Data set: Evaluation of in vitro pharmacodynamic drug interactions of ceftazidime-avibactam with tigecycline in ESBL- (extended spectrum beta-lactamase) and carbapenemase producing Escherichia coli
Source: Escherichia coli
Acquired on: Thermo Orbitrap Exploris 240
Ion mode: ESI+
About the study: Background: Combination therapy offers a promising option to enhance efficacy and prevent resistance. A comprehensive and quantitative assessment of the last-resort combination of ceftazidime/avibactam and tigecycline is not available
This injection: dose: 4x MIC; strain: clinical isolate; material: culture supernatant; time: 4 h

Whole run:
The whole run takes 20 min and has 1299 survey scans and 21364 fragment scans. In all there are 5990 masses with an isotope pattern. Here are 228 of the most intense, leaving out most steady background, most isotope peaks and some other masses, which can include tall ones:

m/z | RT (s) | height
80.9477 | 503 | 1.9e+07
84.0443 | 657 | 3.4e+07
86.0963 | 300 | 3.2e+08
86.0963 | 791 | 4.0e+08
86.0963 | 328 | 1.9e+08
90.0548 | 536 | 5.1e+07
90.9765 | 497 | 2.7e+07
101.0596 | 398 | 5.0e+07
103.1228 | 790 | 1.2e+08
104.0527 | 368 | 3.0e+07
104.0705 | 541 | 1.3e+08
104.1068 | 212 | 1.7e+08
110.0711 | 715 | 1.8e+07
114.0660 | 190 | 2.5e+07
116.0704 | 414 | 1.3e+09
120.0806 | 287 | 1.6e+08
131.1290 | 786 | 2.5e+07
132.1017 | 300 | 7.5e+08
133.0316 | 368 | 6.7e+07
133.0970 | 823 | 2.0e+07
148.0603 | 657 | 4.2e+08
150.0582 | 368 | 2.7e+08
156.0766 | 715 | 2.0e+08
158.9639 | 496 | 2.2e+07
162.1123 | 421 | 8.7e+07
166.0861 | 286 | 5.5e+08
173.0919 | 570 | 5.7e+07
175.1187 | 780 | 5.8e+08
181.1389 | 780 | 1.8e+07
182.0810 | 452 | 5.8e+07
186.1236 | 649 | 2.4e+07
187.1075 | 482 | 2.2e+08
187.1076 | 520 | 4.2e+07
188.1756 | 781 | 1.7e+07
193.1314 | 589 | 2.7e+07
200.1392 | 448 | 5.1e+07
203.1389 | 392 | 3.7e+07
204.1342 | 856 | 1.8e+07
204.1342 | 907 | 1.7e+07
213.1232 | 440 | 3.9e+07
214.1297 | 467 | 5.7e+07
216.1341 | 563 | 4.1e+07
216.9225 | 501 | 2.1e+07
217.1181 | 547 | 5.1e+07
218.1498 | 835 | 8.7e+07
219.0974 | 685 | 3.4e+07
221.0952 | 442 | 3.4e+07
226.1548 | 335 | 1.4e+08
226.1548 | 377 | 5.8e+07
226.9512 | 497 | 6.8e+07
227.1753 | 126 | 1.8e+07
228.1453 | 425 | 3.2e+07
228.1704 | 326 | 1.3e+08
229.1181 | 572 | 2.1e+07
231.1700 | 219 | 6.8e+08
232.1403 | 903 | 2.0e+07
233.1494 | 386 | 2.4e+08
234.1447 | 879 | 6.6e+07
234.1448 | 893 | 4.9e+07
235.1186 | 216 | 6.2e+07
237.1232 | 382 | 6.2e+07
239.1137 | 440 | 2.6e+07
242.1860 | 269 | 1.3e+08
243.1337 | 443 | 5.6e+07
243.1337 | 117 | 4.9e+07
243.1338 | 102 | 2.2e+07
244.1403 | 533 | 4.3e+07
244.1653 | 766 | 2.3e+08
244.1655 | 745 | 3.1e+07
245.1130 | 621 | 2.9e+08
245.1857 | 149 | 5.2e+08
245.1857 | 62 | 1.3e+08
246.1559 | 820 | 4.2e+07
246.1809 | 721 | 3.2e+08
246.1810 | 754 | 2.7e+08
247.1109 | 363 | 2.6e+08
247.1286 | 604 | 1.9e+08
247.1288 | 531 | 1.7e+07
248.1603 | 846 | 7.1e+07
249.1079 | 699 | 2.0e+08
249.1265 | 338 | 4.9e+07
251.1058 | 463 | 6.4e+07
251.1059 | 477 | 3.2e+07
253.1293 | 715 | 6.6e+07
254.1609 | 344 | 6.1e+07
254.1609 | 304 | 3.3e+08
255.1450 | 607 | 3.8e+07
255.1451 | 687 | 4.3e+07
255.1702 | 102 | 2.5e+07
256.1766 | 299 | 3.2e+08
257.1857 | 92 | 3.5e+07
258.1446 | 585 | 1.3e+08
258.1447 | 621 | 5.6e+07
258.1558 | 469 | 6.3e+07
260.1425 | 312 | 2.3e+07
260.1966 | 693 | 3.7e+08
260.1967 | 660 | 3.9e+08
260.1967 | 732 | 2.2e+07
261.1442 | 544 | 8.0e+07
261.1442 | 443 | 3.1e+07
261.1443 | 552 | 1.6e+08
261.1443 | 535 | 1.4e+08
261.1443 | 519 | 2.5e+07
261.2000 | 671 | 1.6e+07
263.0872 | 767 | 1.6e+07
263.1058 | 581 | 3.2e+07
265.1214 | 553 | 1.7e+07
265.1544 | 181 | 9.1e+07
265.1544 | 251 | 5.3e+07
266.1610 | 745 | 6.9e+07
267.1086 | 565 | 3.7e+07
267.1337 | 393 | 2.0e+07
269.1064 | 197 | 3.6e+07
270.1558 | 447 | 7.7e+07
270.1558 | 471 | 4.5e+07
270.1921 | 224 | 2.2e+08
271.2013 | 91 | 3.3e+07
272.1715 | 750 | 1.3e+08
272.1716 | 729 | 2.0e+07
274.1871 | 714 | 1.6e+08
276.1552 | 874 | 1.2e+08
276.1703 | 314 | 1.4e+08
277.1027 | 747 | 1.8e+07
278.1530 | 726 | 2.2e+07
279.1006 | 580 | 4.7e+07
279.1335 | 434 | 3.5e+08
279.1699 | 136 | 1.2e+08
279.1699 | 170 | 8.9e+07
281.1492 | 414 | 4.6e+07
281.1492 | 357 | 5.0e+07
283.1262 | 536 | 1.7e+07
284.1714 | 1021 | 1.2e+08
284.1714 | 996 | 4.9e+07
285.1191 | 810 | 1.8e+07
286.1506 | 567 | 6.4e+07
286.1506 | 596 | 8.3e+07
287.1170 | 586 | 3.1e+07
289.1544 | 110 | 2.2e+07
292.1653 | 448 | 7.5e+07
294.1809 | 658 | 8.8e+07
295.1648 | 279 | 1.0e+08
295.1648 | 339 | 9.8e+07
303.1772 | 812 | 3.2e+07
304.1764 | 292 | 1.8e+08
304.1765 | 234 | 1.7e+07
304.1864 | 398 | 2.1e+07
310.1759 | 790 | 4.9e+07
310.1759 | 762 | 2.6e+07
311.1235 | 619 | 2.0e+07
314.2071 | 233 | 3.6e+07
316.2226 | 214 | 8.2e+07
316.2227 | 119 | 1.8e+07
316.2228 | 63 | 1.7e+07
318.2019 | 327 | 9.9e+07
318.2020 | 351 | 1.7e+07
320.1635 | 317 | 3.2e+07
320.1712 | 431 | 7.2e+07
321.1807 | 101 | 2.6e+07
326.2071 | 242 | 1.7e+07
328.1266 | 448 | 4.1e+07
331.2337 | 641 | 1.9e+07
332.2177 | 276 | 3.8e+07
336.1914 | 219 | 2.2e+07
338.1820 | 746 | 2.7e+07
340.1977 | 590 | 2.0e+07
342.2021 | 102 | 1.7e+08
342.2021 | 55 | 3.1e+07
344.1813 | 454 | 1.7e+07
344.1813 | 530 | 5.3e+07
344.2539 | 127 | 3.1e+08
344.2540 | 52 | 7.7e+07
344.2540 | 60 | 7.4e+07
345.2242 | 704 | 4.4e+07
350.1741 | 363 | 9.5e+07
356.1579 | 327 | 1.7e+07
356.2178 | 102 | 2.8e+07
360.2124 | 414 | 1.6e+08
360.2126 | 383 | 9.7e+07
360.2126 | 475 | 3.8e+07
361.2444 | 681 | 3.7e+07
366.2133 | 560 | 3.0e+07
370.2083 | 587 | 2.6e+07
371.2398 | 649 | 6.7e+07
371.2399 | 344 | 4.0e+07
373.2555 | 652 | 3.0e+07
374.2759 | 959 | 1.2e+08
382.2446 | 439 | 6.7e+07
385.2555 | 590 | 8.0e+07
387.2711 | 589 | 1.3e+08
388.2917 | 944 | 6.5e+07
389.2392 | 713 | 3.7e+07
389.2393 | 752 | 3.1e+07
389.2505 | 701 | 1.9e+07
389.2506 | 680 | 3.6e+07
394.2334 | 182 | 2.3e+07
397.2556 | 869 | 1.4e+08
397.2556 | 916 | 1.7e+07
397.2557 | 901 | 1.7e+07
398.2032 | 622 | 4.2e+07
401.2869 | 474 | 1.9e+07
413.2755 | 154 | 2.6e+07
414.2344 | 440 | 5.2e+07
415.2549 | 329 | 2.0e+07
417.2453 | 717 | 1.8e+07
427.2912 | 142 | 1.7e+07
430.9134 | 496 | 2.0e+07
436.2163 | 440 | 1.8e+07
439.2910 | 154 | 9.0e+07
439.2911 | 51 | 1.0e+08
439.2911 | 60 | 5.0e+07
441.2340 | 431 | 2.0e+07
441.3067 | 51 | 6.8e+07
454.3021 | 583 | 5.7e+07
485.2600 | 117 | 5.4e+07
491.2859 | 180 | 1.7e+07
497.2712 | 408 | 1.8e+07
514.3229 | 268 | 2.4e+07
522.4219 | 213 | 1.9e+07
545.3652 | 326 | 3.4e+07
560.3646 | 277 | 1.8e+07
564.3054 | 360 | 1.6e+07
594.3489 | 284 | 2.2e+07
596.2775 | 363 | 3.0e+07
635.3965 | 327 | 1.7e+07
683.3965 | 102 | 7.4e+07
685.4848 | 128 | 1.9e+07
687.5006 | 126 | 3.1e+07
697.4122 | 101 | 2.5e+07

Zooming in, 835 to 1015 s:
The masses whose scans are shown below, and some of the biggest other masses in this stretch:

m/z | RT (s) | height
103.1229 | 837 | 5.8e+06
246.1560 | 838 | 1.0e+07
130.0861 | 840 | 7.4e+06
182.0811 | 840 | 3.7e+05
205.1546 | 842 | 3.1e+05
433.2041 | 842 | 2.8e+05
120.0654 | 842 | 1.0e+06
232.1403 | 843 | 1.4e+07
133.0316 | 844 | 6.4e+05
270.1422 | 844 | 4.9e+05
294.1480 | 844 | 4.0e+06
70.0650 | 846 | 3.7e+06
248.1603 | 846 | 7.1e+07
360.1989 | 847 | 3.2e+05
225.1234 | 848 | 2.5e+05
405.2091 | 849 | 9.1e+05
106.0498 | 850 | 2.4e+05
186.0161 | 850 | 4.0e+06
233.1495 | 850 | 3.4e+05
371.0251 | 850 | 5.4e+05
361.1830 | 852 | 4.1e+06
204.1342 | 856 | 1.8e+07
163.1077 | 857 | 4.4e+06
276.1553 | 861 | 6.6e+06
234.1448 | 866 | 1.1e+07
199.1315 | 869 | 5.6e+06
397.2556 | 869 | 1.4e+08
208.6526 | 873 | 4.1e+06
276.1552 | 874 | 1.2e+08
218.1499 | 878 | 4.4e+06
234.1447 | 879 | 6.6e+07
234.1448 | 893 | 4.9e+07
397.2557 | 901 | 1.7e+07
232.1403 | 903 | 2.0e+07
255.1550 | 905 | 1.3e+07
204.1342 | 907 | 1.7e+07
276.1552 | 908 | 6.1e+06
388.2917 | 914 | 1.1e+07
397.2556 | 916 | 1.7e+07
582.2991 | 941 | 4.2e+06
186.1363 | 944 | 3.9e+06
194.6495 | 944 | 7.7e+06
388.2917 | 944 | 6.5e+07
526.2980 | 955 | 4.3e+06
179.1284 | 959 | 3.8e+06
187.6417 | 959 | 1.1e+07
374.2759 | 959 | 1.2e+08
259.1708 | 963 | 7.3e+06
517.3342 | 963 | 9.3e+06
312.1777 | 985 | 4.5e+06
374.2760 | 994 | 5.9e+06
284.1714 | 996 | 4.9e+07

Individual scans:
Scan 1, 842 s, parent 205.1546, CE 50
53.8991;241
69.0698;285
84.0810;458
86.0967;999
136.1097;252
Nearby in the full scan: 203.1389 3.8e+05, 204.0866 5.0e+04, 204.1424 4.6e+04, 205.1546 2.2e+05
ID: Likely formula C9H20N2O3 ([M+H]+, ion C9H21N2O3+). Class: Carboxylic acids and derivatives.
Peak assignments:
69.0698 = C5H9+
84.0810 = C5H10N+
86.0967 = C5H12N+

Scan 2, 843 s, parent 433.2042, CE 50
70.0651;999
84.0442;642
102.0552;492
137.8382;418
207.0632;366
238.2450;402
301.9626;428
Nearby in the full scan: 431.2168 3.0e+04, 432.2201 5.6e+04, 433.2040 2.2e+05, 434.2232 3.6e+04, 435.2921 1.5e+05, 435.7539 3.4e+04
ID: [M+H]+ of C16H28N6O8; a weak lead is glutamylglutamylarginine, NC(N)=NCCCC(NC(=O)C(CCC(=O)O)NC(=O)C(N)CCC(=O)O)C(=O)O or something close to it. Class: Polypeptides. This scan alone may not settle the call.
Peak assignments:
70.0651 = C4H8N+
84.0442 = C4H6NO+
102.0552 = C4H8NO2+
207.0632 = C7H7N6O2+
Chance of each structure for C16H28N6O8 [M+H]+:
glutamylglutamylarginine, NC(N)=NCCCC(NC(=O)C(CCC(=O)O)NC(=O)C(N)CCC(=O)O)C(=O)O (0.12)
not listed (0.88)

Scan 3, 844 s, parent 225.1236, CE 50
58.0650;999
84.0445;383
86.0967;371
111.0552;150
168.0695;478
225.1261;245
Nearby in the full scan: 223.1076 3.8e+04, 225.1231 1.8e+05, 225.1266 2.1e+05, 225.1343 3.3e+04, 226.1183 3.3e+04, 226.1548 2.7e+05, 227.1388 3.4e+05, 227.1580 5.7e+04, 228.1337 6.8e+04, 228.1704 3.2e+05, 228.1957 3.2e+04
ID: Composition C11H17N2O3+; not identified further. This scan alone may not settle the call. The spectrum may be mixed.
Peak assignments:
58.0650 = C3H8N+
84.0445 = C4H6NO+
86.0967 = C5H12N+
111.0552 = C5H7N2O+

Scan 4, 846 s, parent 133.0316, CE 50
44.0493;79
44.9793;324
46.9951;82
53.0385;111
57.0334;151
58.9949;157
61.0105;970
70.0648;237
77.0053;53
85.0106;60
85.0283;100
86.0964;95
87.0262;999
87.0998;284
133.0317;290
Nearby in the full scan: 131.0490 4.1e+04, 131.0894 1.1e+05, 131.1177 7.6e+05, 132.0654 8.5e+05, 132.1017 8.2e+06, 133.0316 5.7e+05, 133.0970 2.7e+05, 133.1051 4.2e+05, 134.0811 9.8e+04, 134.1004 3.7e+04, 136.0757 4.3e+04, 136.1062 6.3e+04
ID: Precursor loses CH2O2 to 87.0262. By mass alone: 85.0283 C4H5O2+, 57.0334 C3H5O+, 53.0385 C4H5+. No confident formula. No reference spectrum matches. The spectrum may be mixed.

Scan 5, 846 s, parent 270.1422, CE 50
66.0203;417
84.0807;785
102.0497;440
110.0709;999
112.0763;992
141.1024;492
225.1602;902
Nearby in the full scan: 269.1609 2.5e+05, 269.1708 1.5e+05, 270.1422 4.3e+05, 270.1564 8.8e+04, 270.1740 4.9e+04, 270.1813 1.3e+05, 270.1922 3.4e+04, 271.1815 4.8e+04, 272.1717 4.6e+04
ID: Tentative composition C10H21N3NaO4+. Class: Carboxylic acids and derivatives.
Peak assignments:
66.0203 = C3H2N2+•
84.0807 = C5H10N+
110.0709 = C5H8N3+
112.0763 = C6H10NO+
141.1024 = C7H13N2O+
Chance of each structure for C10H21N3O4 [M+Na]+:
Lysyl threonine, CC(O)C(NC(=O)C(N)CCCCN)C(=O)O (0.13)
not listed (0.87)

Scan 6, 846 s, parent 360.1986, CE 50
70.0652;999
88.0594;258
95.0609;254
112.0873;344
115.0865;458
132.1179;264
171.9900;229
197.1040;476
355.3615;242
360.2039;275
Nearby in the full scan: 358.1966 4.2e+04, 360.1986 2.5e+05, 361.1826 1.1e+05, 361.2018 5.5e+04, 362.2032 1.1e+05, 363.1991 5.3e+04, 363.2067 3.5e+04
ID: Likely formula C13H25N7O5 ([M+H]+, ion C13H26N7O5+). Class: Polypeptides. This scan alone may not settle the call.
Peak assignments:
70.0652 = C4H8N+
95.0609 = C5H7N2+
112.0873 = C5H10N3+
115.0865 = C5H11N2O+
197.1040 = C8H13N4O2+
Chance of each structure for C13H25N7O5 [M+H]+:
Gly-Gln-Arg, NCC(=O)NC(CCC(N)=O)C(=O)NC(CCCN=C(N)N)C(=O)O (0.41)
not listed (0.59)

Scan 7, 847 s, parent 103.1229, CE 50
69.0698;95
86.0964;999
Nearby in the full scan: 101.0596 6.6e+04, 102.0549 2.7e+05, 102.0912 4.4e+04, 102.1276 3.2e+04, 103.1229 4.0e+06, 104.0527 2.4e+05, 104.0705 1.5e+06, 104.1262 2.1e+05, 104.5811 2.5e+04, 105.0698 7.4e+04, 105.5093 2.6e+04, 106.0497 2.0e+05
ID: [M+H]+ of C5H14N2, probably Cadaverine, NCCCCCN. Class: Organonitrogen compounds.
Peak assignments:
86.0964 = C5H12N+
Chance of each structure for C5H14N2 [M+H]+:
Cadaverine, NCCCCCN (0.75)
not listed (0.25)

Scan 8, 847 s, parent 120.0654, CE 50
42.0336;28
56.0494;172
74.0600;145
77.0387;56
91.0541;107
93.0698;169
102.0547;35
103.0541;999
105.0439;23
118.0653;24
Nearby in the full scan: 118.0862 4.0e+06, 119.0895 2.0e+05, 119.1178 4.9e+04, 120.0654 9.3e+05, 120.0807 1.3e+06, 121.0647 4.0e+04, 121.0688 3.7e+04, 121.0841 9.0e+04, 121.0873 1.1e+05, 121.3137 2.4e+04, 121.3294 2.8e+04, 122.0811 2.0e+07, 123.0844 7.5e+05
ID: Composition C4H10NO3+; not identified further. The spectrum may be mixed.

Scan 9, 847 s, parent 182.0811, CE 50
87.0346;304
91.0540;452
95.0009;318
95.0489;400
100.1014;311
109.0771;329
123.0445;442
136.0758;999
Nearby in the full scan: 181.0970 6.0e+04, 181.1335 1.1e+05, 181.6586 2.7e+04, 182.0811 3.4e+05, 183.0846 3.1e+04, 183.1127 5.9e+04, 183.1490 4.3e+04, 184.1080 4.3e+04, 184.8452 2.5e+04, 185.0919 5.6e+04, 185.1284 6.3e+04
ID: [M+H]+ of C9H11NO3, probably Tyrosine, NC(Cc1ccc(O)cc1)C(=O)O. Class: Carboxylic acids and derivatives.
Peak assignments:
91.0540 = C7H7+ benzyl/tropylium
95.0009 = C4HNO2+•
95.0489 = C6H7O+ (*c1ccc(O)cc1)
123.0445 = C7H7O2+
136.0758 = C8H10NO+ tyrosine immonium
Chance of each structure for C9H11NO3 [M+H]+:
Tyrosine, NC(Cc1ccc(O)cc1)C(=O)O (0.88)
not listed (0.12)

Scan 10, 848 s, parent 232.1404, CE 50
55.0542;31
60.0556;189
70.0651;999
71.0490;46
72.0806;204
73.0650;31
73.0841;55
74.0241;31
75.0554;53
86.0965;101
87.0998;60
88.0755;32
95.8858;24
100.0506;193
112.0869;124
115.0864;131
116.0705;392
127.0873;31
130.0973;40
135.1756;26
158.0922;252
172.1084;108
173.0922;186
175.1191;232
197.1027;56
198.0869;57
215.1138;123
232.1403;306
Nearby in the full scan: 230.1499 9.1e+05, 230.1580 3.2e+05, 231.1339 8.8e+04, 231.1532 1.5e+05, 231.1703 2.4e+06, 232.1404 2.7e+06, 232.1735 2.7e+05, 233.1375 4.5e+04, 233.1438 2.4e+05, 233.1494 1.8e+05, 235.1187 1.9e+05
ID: [M+H]+ of C8H17N5O3; a weak lead is Gly-Arg, N=C(N)NCCCC(NC(=O)CN)C(=O)O or something close to it.
Peak assignments:
70.0651 = C4H8N+
71.0490 = C4H7O+
72.0806 = C4H10N+
75.0554 = C2H7N2O+
86.0965 = C5H12N+
100.0506 = C3H6N3O+
112.0869 = C5H10N3+
115.0864 = C5H11N2O+
116.0705 = C5H10NO2+
158.0922 = C6H12N3O2+
172.1084 = C7H14N3O2+
173.0922 = C7H13N2O3+
175.1191 = C6H15N4O2+
197.1027 = C8H13N4O2+
215.1138 = C8H15N4O3+
232.1403 = C8H18N5O3+ (precursor)

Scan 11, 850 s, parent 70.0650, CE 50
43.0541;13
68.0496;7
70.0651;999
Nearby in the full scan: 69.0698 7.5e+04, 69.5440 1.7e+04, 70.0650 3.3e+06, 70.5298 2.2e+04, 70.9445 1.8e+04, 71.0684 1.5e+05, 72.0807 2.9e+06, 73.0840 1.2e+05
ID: Composition C4H8N+; not identified further. Possibly formed in the source.
Peak assignments:
43.0541 = C3H7+
70.0651 = C4H8N+ (precursor)

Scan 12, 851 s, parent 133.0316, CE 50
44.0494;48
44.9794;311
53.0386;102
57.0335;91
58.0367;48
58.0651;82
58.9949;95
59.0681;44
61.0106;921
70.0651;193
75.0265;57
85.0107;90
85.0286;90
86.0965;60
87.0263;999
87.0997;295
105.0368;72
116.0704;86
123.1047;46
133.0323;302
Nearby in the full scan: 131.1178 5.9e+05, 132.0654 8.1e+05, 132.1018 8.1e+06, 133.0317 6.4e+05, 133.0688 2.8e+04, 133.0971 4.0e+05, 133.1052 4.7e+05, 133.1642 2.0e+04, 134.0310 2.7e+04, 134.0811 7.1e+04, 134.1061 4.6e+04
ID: Precursor loses CH2O2 to 87.0263. By mass alone: 85.0286 C4H5O2+, 57.0335 C3H5O+, 53.0386 C4H5+. No confident formula. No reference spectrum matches. The spectrum may be mixed.

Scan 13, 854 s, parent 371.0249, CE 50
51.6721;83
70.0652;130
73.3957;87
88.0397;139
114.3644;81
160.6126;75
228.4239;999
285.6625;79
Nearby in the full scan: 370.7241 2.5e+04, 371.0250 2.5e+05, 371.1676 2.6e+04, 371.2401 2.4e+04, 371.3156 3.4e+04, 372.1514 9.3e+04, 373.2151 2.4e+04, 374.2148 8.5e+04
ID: Tentative composition C6H17N2O12P2+. Some main peaks are unassigned, so the spectrum may be mixed.

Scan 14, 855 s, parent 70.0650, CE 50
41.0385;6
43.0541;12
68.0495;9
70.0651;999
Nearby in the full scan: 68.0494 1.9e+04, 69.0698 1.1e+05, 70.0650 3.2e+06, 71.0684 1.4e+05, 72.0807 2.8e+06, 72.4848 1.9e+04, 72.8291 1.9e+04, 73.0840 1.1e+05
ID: Composition C4H8N+; not identified further. Possibly formed in the source.
Peak assignments:
41.0385 = C3H5+
43.0541 = C3H7+
70.0651 = C4H8N+ (precursor)

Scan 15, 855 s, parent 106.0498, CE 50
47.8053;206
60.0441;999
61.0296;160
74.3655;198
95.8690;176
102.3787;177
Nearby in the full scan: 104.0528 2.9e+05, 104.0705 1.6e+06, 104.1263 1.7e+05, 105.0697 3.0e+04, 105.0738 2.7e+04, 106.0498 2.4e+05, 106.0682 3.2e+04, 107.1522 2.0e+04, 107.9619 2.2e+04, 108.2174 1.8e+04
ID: Likely formula C3H7NO3 ([M+H]+, ion C3H8NO3+).
Peak assignments:
60.0441 = C2H6NO+
Chance of each structure for C3H7NO3 [M+H]+:
SERINE, NC(CO)C(=O)O (0.34)
methyl (2S)-2-amino-2-hydroxyacetate, COC(=O)C(N)O (0.05)
2-hydroxy-2-methoxyacetamide, COC(O)C(N)=O (0.04)
not listed (0.57)

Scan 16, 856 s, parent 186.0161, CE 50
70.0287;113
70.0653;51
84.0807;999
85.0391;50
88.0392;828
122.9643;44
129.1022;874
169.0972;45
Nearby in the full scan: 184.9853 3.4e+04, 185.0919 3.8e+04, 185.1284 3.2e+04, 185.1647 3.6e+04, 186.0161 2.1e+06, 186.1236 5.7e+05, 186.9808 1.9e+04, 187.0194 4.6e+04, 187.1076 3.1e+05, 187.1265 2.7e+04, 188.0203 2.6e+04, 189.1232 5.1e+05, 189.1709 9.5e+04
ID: [M+H]+ of C3H8NO6P, probably O-phosphoserine, NC(COP(=O)(O)O)C(=O)O. Some main peaks are unassigned, so the spectrum may be mixed.

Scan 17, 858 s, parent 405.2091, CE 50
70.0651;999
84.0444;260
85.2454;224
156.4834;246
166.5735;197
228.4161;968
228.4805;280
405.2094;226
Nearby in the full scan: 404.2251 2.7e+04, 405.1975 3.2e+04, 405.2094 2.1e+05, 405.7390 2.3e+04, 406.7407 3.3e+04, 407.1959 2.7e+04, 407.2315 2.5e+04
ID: Composition C15H29N6O7+; not identified further. This scan alone may not settle the call. Some main peaks are unassigned, so the spectrum may be mixed.

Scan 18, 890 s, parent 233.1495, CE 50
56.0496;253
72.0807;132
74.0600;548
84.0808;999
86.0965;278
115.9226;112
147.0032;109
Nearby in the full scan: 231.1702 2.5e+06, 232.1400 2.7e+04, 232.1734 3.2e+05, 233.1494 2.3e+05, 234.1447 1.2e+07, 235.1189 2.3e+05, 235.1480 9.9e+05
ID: By mass alone: 86.0965 C5H12N+, 84.0808 C5H10N+, 74.0600 C3H8NO+, 72.0807 C4H10N+, 56.0496 C3H6N+. Possible markers: 86.0965 (leucine or isoleucine immonium), 84.0808 (lysine or pipecolate immonium). No confident formula. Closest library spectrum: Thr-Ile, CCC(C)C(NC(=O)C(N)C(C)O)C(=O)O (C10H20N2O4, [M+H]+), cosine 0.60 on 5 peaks; too weak to name it.

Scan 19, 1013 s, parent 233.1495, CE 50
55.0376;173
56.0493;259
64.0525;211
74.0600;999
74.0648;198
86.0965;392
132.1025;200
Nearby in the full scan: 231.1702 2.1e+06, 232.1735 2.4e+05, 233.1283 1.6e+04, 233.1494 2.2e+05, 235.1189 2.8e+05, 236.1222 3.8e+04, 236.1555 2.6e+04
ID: Likely formula C10H20N2O4 ([M+H]+, ion C10H21N2O4+). Class: Carboxylic acids and derivatives.
Peak assignments:
56.0493 = C3H6N+
74.0600 = C3H8NO+
86.0965 = C5H12N+
132.1025 = C6H14NO2+

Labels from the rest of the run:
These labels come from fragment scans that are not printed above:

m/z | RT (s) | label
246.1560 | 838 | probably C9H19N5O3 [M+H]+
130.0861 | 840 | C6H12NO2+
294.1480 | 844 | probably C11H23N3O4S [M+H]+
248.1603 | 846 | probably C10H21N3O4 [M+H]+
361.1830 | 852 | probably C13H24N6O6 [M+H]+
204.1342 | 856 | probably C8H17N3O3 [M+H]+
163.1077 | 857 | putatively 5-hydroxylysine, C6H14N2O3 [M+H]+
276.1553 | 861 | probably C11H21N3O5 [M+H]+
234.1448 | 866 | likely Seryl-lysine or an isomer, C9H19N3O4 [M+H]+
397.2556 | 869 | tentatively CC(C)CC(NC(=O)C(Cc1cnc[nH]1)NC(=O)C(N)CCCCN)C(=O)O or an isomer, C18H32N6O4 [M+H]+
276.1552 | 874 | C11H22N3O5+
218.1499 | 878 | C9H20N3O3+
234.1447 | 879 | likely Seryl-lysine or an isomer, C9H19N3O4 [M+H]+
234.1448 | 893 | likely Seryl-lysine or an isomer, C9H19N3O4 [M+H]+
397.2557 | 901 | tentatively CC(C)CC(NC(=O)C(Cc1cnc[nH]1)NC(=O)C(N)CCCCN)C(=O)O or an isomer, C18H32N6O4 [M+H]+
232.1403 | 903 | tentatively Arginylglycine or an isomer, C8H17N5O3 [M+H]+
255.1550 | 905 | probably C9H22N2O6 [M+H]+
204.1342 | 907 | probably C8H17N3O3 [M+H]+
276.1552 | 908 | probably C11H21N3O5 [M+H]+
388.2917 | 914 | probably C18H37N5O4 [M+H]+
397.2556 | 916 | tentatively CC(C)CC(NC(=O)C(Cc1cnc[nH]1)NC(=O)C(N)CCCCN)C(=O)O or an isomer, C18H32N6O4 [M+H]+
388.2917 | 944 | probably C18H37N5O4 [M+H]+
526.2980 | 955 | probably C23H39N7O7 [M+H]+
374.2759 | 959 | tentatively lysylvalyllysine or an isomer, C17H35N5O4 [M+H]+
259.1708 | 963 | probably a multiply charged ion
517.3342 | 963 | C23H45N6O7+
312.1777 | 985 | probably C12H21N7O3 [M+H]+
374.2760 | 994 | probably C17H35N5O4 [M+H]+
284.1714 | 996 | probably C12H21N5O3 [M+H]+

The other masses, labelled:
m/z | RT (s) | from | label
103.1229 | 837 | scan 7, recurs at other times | likely Cadaverine, C5H14N2 [M+H]+ (perhaps background, or a peak's tail)
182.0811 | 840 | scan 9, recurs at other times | likely Tyrosine, C9H11NO3 [M+H]+ (perhaps background, or a peak's tail)
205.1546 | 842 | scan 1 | probably C9H20N2O3 [M+H]+
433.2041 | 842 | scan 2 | tentatively glutamylglutamylarginine or an isomer, C16H28N6O8 [M+H]+
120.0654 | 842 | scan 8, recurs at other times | probably C4H10NO3+ (the spectrum may be mixed) (perhaps background, or a peak's tail)
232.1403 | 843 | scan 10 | tentatively Gly-Arg or an isomer, C8H17N5O3 [M+H]+
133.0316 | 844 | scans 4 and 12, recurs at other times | no label (perhaps background, or a peak's tail)
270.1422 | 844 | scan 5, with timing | probably [M+Na]+ of the molecule that gives 248.1603 (C10H21N3O4)
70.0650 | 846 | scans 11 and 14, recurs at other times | C4H8N+ (perhaps background, or a peak's tail)
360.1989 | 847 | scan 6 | probably C13H25N7O5 [M+H]+
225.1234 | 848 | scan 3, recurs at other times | probably C11H17N2O3+ (the spectrum may be mixed) (perhaps background, or a peak's tail)
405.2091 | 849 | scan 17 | probably C15H29N6O7+ (the spectrum may be mixed)
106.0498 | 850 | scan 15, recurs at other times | probably C3H7NO3 [M+H]+ (perhaps background, or a peak's tail)
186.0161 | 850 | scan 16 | likely O-phosphoserine, C3H8NO6P [M+H]+ (the spectrum may be mixed)
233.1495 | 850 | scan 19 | probably C10H20N2O4 [M+H]+
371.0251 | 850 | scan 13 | tentatively C6H17N2O12P2+ (the spectrum may be mixed)
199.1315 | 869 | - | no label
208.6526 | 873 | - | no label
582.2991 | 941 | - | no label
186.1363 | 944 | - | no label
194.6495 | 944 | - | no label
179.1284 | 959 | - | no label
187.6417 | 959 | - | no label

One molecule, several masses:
- At 846 s, 2 masses probably come from one molecule, C10H21N3O4: 248.1603 [M+H]+ and 270.1422 [M+Na]+.